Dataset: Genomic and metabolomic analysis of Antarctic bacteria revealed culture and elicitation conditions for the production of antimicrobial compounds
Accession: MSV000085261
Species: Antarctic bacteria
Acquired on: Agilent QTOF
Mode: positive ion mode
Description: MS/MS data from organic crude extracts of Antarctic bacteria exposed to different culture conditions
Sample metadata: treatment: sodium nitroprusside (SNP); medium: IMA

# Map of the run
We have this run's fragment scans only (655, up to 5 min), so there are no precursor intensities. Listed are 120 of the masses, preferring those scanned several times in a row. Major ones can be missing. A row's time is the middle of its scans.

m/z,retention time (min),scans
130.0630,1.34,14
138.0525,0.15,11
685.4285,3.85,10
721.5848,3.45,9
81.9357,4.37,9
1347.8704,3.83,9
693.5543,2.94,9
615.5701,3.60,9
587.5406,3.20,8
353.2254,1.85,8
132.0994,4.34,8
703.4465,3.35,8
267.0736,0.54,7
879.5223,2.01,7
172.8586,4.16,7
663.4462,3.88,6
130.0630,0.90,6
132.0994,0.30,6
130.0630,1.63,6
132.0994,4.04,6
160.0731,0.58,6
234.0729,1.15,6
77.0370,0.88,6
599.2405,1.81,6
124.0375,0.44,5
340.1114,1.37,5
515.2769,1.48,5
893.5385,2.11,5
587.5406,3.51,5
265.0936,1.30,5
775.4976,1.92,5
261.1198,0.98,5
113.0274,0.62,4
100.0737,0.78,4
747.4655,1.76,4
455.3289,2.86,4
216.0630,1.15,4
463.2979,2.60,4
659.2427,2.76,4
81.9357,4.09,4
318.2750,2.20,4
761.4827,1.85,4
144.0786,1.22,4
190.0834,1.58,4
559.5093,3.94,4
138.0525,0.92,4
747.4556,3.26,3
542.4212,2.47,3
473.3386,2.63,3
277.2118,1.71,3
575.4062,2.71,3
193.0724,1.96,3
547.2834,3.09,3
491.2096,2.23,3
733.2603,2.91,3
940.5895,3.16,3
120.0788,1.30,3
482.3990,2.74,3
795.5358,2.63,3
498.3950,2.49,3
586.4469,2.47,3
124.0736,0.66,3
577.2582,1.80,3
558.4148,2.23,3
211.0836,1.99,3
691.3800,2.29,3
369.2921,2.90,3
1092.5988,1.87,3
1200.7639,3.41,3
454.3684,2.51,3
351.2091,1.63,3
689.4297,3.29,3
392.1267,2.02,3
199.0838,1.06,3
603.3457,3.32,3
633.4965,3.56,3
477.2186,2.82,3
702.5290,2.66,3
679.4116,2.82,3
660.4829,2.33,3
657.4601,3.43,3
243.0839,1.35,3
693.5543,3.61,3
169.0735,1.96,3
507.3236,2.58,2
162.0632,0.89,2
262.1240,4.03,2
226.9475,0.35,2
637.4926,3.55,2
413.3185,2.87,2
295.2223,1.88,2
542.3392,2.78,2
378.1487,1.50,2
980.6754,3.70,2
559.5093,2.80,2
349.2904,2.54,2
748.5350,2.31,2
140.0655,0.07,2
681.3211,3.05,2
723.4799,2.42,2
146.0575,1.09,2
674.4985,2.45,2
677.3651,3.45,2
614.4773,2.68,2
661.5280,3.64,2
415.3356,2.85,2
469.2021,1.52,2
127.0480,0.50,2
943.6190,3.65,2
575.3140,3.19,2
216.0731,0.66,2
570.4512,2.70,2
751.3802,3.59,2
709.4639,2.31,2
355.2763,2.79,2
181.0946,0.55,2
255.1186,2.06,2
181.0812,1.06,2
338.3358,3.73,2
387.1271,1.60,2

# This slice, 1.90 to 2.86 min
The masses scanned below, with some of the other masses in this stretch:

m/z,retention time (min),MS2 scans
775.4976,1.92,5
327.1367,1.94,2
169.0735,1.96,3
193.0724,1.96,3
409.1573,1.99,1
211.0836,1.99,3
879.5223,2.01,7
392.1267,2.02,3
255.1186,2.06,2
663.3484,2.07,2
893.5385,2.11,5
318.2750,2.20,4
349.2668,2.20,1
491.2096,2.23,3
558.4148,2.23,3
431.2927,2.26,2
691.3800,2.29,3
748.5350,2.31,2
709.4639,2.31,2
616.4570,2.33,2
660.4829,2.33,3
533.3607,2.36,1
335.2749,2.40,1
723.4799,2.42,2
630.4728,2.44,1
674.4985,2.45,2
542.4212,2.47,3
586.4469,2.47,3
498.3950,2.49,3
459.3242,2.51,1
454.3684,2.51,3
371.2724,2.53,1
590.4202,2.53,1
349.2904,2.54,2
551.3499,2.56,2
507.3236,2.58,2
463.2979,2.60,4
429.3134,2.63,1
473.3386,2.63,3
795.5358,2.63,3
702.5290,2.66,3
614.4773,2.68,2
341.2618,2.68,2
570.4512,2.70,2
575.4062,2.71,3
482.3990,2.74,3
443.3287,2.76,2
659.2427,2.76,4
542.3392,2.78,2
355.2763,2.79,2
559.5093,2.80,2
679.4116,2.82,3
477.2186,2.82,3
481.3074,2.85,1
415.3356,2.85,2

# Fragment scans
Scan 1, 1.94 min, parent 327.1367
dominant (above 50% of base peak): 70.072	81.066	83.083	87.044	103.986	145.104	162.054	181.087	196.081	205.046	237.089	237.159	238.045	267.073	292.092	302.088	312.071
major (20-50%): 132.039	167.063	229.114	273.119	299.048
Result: Small ions: 87.044 C4H7O2+.

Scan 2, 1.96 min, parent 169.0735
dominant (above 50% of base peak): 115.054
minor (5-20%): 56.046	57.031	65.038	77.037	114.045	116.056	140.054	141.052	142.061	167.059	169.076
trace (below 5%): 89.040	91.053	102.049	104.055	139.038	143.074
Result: [M+H]+ of C11H8N2; probably 5-Carboline, c1ccc2c(c1)[nH]c1ccncc12 or a near isomer. (p = 0.72). Likely class: Indoles and derivatives.
Peaks: 169.076 C11H9N2+ precursor | 115.054 C9H7+ loss of C2H2N2 | 77.037 C6H5+ loss of C5H4N2 | 65.038 C5H5+ loss of C6H4N2

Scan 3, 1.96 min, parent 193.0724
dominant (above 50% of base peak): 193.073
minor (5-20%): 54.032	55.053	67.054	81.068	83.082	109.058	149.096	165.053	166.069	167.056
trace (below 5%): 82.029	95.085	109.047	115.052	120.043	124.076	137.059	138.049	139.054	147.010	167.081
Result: Small ions: 124.076 C7H10NO+, 82.029 C4H4NO+, 55.053 C4H7+.

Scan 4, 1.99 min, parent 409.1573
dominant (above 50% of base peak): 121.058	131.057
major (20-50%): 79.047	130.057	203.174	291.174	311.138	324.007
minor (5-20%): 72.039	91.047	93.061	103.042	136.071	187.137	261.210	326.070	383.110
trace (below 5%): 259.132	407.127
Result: Tentative composition C22H26NaO6+. A better scan would help confirm this. Much of the strong signal is not assigned to this ion.

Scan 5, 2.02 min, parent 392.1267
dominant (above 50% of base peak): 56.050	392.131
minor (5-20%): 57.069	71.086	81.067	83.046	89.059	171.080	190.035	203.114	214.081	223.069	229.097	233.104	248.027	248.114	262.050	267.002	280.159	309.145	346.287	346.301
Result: Small ions: 89.059 C4H9O2+, 71.086 C5H11+, 57.069 C4H9+, 56.050 C3H6N+. Formula candidates: C16H21F3N3O3S+ 0.21.

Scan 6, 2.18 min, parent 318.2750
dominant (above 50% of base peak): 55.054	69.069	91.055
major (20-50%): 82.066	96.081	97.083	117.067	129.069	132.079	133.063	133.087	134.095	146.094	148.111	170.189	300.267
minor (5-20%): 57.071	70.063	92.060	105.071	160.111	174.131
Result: Ion formula C21H36NO+; adduct and structure open. (p = 1.00).
Peaks: 300.267 C21H34N+ loss of H2O | 170.189 C11H24N+ loss of C10H12O | 160.111 C11H14N+ loss of C10H22O | 148.111 C10H14N+ loss of C11H22O | 134.095 C9H12N+ loss of C12H24O | 133.063 C9H9O+ loss of C12H27N | 132.079 C9H10N+ loss of C12H26O | 129.069 C10H9+ | 105.071 C8H9+ | 96.081 C6H10N+ | 91.055 C7H7+ | 82.066 C5H8N+ | 70.063 C4H8N+ | 69.069 C5H9+ | 57.071 C4H9+ | 55.054 C4H7+

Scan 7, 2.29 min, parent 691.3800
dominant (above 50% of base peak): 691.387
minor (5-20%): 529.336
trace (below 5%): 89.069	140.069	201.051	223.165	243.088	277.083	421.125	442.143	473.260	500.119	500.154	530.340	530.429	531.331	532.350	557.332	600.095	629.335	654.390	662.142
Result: Tentative composition C32H60NaO14+. A better scan would help confirm this. (p = 0.59).
Peaks: 691.387 C32H60NaO14+ precursor | 473.260 C20H41O12+ | 243.088 C11H15O6+ | 223.165 C12H24NaO2+

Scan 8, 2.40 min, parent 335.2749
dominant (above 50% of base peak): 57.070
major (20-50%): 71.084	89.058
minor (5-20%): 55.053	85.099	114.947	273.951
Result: C18H39O5+; most likely C18H38O5 as [M+H]+. No structure assigned. (p = 0.98). Likely class: Organooxygen compounds.
Structure candidates for C18H38O5 [M+H]+, most likely first: 0.46 2-[2-[2-(2-decoxyethoxy)ethoxy]ethoxy]ethanol, CCCCCCCCCCOCCOCCOCCOCCO | 0.06 2-[2-[2-[2-(3-methylnonoxy)ethoxy]ethoxy]ethoxy]ethanol, CCCCCCC(C)CCOCCOCCOCCOCCO | 0.48 something else
Peaks: 71.084 C5H11+ | 57.070 C4H9+ | 55.053 C4H7+

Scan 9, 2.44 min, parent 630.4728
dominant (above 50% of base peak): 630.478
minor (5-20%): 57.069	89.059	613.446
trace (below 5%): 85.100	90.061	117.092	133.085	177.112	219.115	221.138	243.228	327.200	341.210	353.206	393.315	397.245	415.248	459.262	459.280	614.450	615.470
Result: C31H68NO11+; most likely C31H64O11 as [M+NH4]+. No structure assigned. (p = 0.91). Likely class: Organooxygen compounds.
Structure candidates for C31H64O11 [M+NH4]+, most likely first: 0.53 CCCCCCCCCCCOCCOCCOCCOCCOCCOCCOCCOCCOCCOCCO | 0.47 something else
Peaks: 630.478 C31H68NO11+ precursor | 613.446 C31H65O11+ loss of NH3 | 459.280 C20H43O11+ loss of C11H25N | 341.210 C22H29O3+ | 327.200 C14H31O8+ | 221.138 C10H21O5+ | 219.115 C17H15+ | 177.112 C8H17O4+ | 133.085 C6H13O3+ | 117.092 C6H13O2+ | 89.059 C4H9O2+ | 85.100 C6H13+ | 57.069 C4H9+

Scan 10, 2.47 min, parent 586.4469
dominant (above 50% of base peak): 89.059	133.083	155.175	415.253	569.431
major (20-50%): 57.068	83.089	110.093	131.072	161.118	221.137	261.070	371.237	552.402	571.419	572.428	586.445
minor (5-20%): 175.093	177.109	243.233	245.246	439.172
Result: Tentative composition C29H64NO10+. Much of the strong signal is not assigned to this ion.

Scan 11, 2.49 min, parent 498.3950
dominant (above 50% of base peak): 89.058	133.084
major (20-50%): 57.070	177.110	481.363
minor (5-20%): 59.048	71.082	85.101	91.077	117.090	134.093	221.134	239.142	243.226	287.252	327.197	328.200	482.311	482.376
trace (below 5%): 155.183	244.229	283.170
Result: Tentatively CCCCCCCCCCCOCCOCCOCCOCCOCCOCCOCCO or a related isomer (C25H52O8, [M+NH4]+). (p = 0.66). Likely class: Organooxygen compounds.
Peaks: 327.197 C14H31O8+ loss of C11H25N | 244.229 C14H30NO2+ | 177.110 C8H17O4+ | 117.090 C6H13O2+ | 91.077 C4H11O2+ | 89.058 C4H9O2+ | 85.101 C6H13+ | 59.048 C3H7O+ | 57.070 C4H9+

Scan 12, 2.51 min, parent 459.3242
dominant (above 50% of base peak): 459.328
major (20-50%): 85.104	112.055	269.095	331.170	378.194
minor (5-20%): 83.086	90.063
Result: Ion formula C23H48NaO7+; adduct and structure open. This ion alone may not settle the call. Much of the strong signal is not assigned to this ion.

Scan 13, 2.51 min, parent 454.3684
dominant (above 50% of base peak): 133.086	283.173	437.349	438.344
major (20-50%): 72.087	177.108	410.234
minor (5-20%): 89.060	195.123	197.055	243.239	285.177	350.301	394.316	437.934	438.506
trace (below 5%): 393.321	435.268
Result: Ion formula C23H52NO7+; adduct and structure open. (p = 0.98). Likely class: Organooxygen compounds.
Peaks: 438.344 C22H48NO7+ loss of CH4 | 437.349 C23H49O7+ loss of NH3 | 394.316 C20H44NO6+ loss of C3H8O | 393.321 C21H45O6+ loss of C2H7NO | 350.301 C22H40NO2+ | 283.173 C12H27O7+ loss of C11H25N | 195.123 C8H19O5+ | 133.086 C6H13O3+ | 89.060 C4H9O2+

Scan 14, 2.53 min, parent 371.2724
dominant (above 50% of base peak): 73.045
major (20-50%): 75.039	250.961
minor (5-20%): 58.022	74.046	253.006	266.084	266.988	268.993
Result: Ion formula C19H40NaO5+; adduct and structure open. This ion alone may not settle the call. Much of the strong signal is not assigned to this ion.

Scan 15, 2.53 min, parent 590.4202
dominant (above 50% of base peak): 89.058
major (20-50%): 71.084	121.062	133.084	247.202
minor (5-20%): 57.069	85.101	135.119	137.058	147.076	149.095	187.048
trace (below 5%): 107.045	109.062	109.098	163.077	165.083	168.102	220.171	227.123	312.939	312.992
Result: Tentatively CCCCCCCCCc1ccc(OCCOCCOCCOCCOCCOCCOCCOCCO)cc1 (C31H56O9, [M+NH4]+). A better scan would help confirm this. (p = 0.65).
Structure candidates for C31H56O9 [M+NH4]+, most likely first: 0.65 CCCCCCCCCc1ccc(OCCOCCOCCOCCOCCOCCOCCOCCO)cc1 | 0.35 something else
Peaks: 168.102 C9H14NO2+ | 149.095 C10H13O+ | 137.058 C8H9O2+ | 85.101 C6H13+ | 71.084 C5H11+ | 57.069 C4H9+

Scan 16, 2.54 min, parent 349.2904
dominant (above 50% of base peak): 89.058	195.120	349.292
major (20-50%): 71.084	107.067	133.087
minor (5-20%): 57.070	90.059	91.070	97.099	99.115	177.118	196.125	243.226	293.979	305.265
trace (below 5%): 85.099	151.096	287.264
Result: Ion formula C19H41O5+; adduct and structure open. A better scan would help confirm this.

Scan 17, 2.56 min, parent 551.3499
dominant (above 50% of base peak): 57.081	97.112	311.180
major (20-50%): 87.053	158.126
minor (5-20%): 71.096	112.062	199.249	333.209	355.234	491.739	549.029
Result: Tentative composition C29H52NaO8+. This ion alone may not settle the call.

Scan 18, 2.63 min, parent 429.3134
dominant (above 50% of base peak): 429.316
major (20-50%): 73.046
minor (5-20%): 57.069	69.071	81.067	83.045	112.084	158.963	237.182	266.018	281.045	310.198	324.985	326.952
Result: Tentative composition C22H46NaO6+. This ion alone may not settle the call.

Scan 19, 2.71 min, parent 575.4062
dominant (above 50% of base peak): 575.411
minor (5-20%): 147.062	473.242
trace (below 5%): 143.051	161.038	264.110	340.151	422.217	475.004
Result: Tentative composition C29H60NaO9+. This ion alone may not settle the call.

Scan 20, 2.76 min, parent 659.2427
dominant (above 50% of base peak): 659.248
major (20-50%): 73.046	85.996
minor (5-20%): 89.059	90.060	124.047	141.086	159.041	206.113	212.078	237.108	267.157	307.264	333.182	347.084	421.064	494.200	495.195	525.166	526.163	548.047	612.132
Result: Small ions: 89.059 C4H9O2+. Possible markers: 89.059 (polyethylene glycol unit).

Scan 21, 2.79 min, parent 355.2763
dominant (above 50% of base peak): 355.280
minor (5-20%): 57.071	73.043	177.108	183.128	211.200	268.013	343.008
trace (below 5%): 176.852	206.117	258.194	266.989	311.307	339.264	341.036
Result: Likely siloxane background ion. A better scan would help confirm this. (p = 0.93)

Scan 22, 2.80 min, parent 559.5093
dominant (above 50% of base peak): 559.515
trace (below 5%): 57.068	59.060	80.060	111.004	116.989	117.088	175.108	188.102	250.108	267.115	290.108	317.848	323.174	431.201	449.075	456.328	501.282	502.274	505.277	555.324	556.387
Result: Tentative composition C34H68N2NaO2+. This ion alone may not settle the call.

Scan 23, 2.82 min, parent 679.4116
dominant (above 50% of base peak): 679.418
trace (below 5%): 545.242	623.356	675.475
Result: Tentative composition C39H60NaO8+. This ion alone may not settle the call.

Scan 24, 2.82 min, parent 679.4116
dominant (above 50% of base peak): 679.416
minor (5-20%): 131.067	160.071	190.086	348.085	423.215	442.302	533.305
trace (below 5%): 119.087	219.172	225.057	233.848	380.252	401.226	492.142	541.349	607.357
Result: Tentative composition C39H60NaO8+. This ion alone may not settle the call. (p = 0.66).
Peaks: 679.416 C39H60NaO8+ precursor | 401.226 C22H34NaO5+ | 119.087 C9H11+

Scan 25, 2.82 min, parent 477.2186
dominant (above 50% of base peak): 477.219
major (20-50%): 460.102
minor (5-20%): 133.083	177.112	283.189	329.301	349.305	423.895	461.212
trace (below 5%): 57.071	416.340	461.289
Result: Tentative composition C27H34NaO6+. A better scan would help confirm this.

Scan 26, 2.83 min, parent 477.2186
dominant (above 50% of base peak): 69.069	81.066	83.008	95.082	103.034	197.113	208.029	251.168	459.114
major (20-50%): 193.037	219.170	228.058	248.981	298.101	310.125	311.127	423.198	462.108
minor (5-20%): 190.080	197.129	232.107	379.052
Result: C27H34NaO6+; most likely C27H34O6 as [M+Na]+. No structure assigned. (p = 0.85). Likely class: Benzene and substituted derivatives. A better scan would help confirm this.
Structure candidates for C27H34O6 [M+Na]+, most likely first: 0.44 CC(C)C(=O)OCC(C)(C)C(OC(=O)c1ccccc1C(=O)OCc1ccccc1)C(C)C | 0.07 CCCC(=O)OCC(C)(C)C(OC(=O)c1ccccc1C(=O)OCc1ccccc1)C(C)C | 0.49 something else
Peaks: 219.170 C13H24NaO+ | 197.113 C9H18NaO3+ | 69.069 C5H9+

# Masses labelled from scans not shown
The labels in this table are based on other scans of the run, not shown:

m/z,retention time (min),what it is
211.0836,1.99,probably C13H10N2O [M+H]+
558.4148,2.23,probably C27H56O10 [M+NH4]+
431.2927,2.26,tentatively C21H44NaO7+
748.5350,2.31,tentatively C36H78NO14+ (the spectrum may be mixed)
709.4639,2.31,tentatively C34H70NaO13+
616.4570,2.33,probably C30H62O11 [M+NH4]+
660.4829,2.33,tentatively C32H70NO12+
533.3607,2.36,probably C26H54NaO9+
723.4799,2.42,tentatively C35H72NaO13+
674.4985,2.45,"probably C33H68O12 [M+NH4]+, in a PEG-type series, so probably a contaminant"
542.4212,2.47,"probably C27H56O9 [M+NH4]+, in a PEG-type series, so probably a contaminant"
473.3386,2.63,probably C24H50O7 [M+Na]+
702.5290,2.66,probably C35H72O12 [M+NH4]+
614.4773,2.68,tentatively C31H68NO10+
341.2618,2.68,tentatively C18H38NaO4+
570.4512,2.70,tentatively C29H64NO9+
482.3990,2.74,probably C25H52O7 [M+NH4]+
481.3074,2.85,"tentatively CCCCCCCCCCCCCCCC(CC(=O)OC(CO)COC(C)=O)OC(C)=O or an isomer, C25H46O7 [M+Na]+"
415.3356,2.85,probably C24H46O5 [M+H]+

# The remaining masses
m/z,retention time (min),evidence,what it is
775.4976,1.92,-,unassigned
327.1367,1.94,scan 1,unassigned
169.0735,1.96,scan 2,"likely 5-Carboline or an isomer, C11H8N2 [M+H]+"
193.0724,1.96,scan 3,unassigned
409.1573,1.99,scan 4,tentatively C22H26NaO6+ (the spectrum may be mixed)
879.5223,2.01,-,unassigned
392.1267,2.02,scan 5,unassigned
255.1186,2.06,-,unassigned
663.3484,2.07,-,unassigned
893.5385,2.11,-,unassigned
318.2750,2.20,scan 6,C21H36NO+
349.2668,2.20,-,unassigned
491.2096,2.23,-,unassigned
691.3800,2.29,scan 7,tentatively C32H60NaO14+
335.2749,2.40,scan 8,probably C18H38O5 [M+H]+
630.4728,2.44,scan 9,"probably C31H64O11 [M+NH4]+, in a PEG-type series, so probably a contaminant"
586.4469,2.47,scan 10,"tentatively C29H64NO10+ (the spectrum may be mixed), in a PEG-type series, so probably a contaminant"
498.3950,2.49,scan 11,"tentatively CCCCCCCCCCCOCCOCCOCCOCCOCCOCCOCCO or an isomer, C25H52O8 [M+NH4]+, usually a lab contaminant"
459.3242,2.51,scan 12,probably C23H48NaO7+ (the spectrum may be mixed)
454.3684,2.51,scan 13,"C23H52NO7+, in a PEG-type series, so probably a contaminant"
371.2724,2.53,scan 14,probably C19H40NaO5+ (the spectrum may be mixed)
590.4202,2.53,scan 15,"tentatively CCCCCCCCCc1ccc(OCCOCCOCCOCCOCCOCCOCCOCCO)cc1, C31H56O9 [M+NH4]+, usually a lab contaminant"
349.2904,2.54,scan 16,probably C19H41O5+
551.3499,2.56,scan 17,tentatively C29H52NaO8+
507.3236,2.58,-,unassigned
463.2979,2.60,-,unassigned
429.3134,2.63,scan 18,tentatively C22H46NaO6+
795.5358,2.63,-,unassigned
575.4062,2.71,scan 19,tentatively C29H60NaO9+
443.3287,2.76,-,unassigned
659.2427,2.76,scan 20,unassigned
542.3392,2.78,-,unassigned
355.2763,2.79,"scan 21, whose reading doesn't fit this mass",unassigned
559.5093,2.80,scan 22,tentatively C34H68N2NaO2+
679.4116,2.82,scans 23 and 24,tentatively C39H60NaO8+
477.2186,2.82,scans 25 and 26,probably C27H34O6 [M+Na]+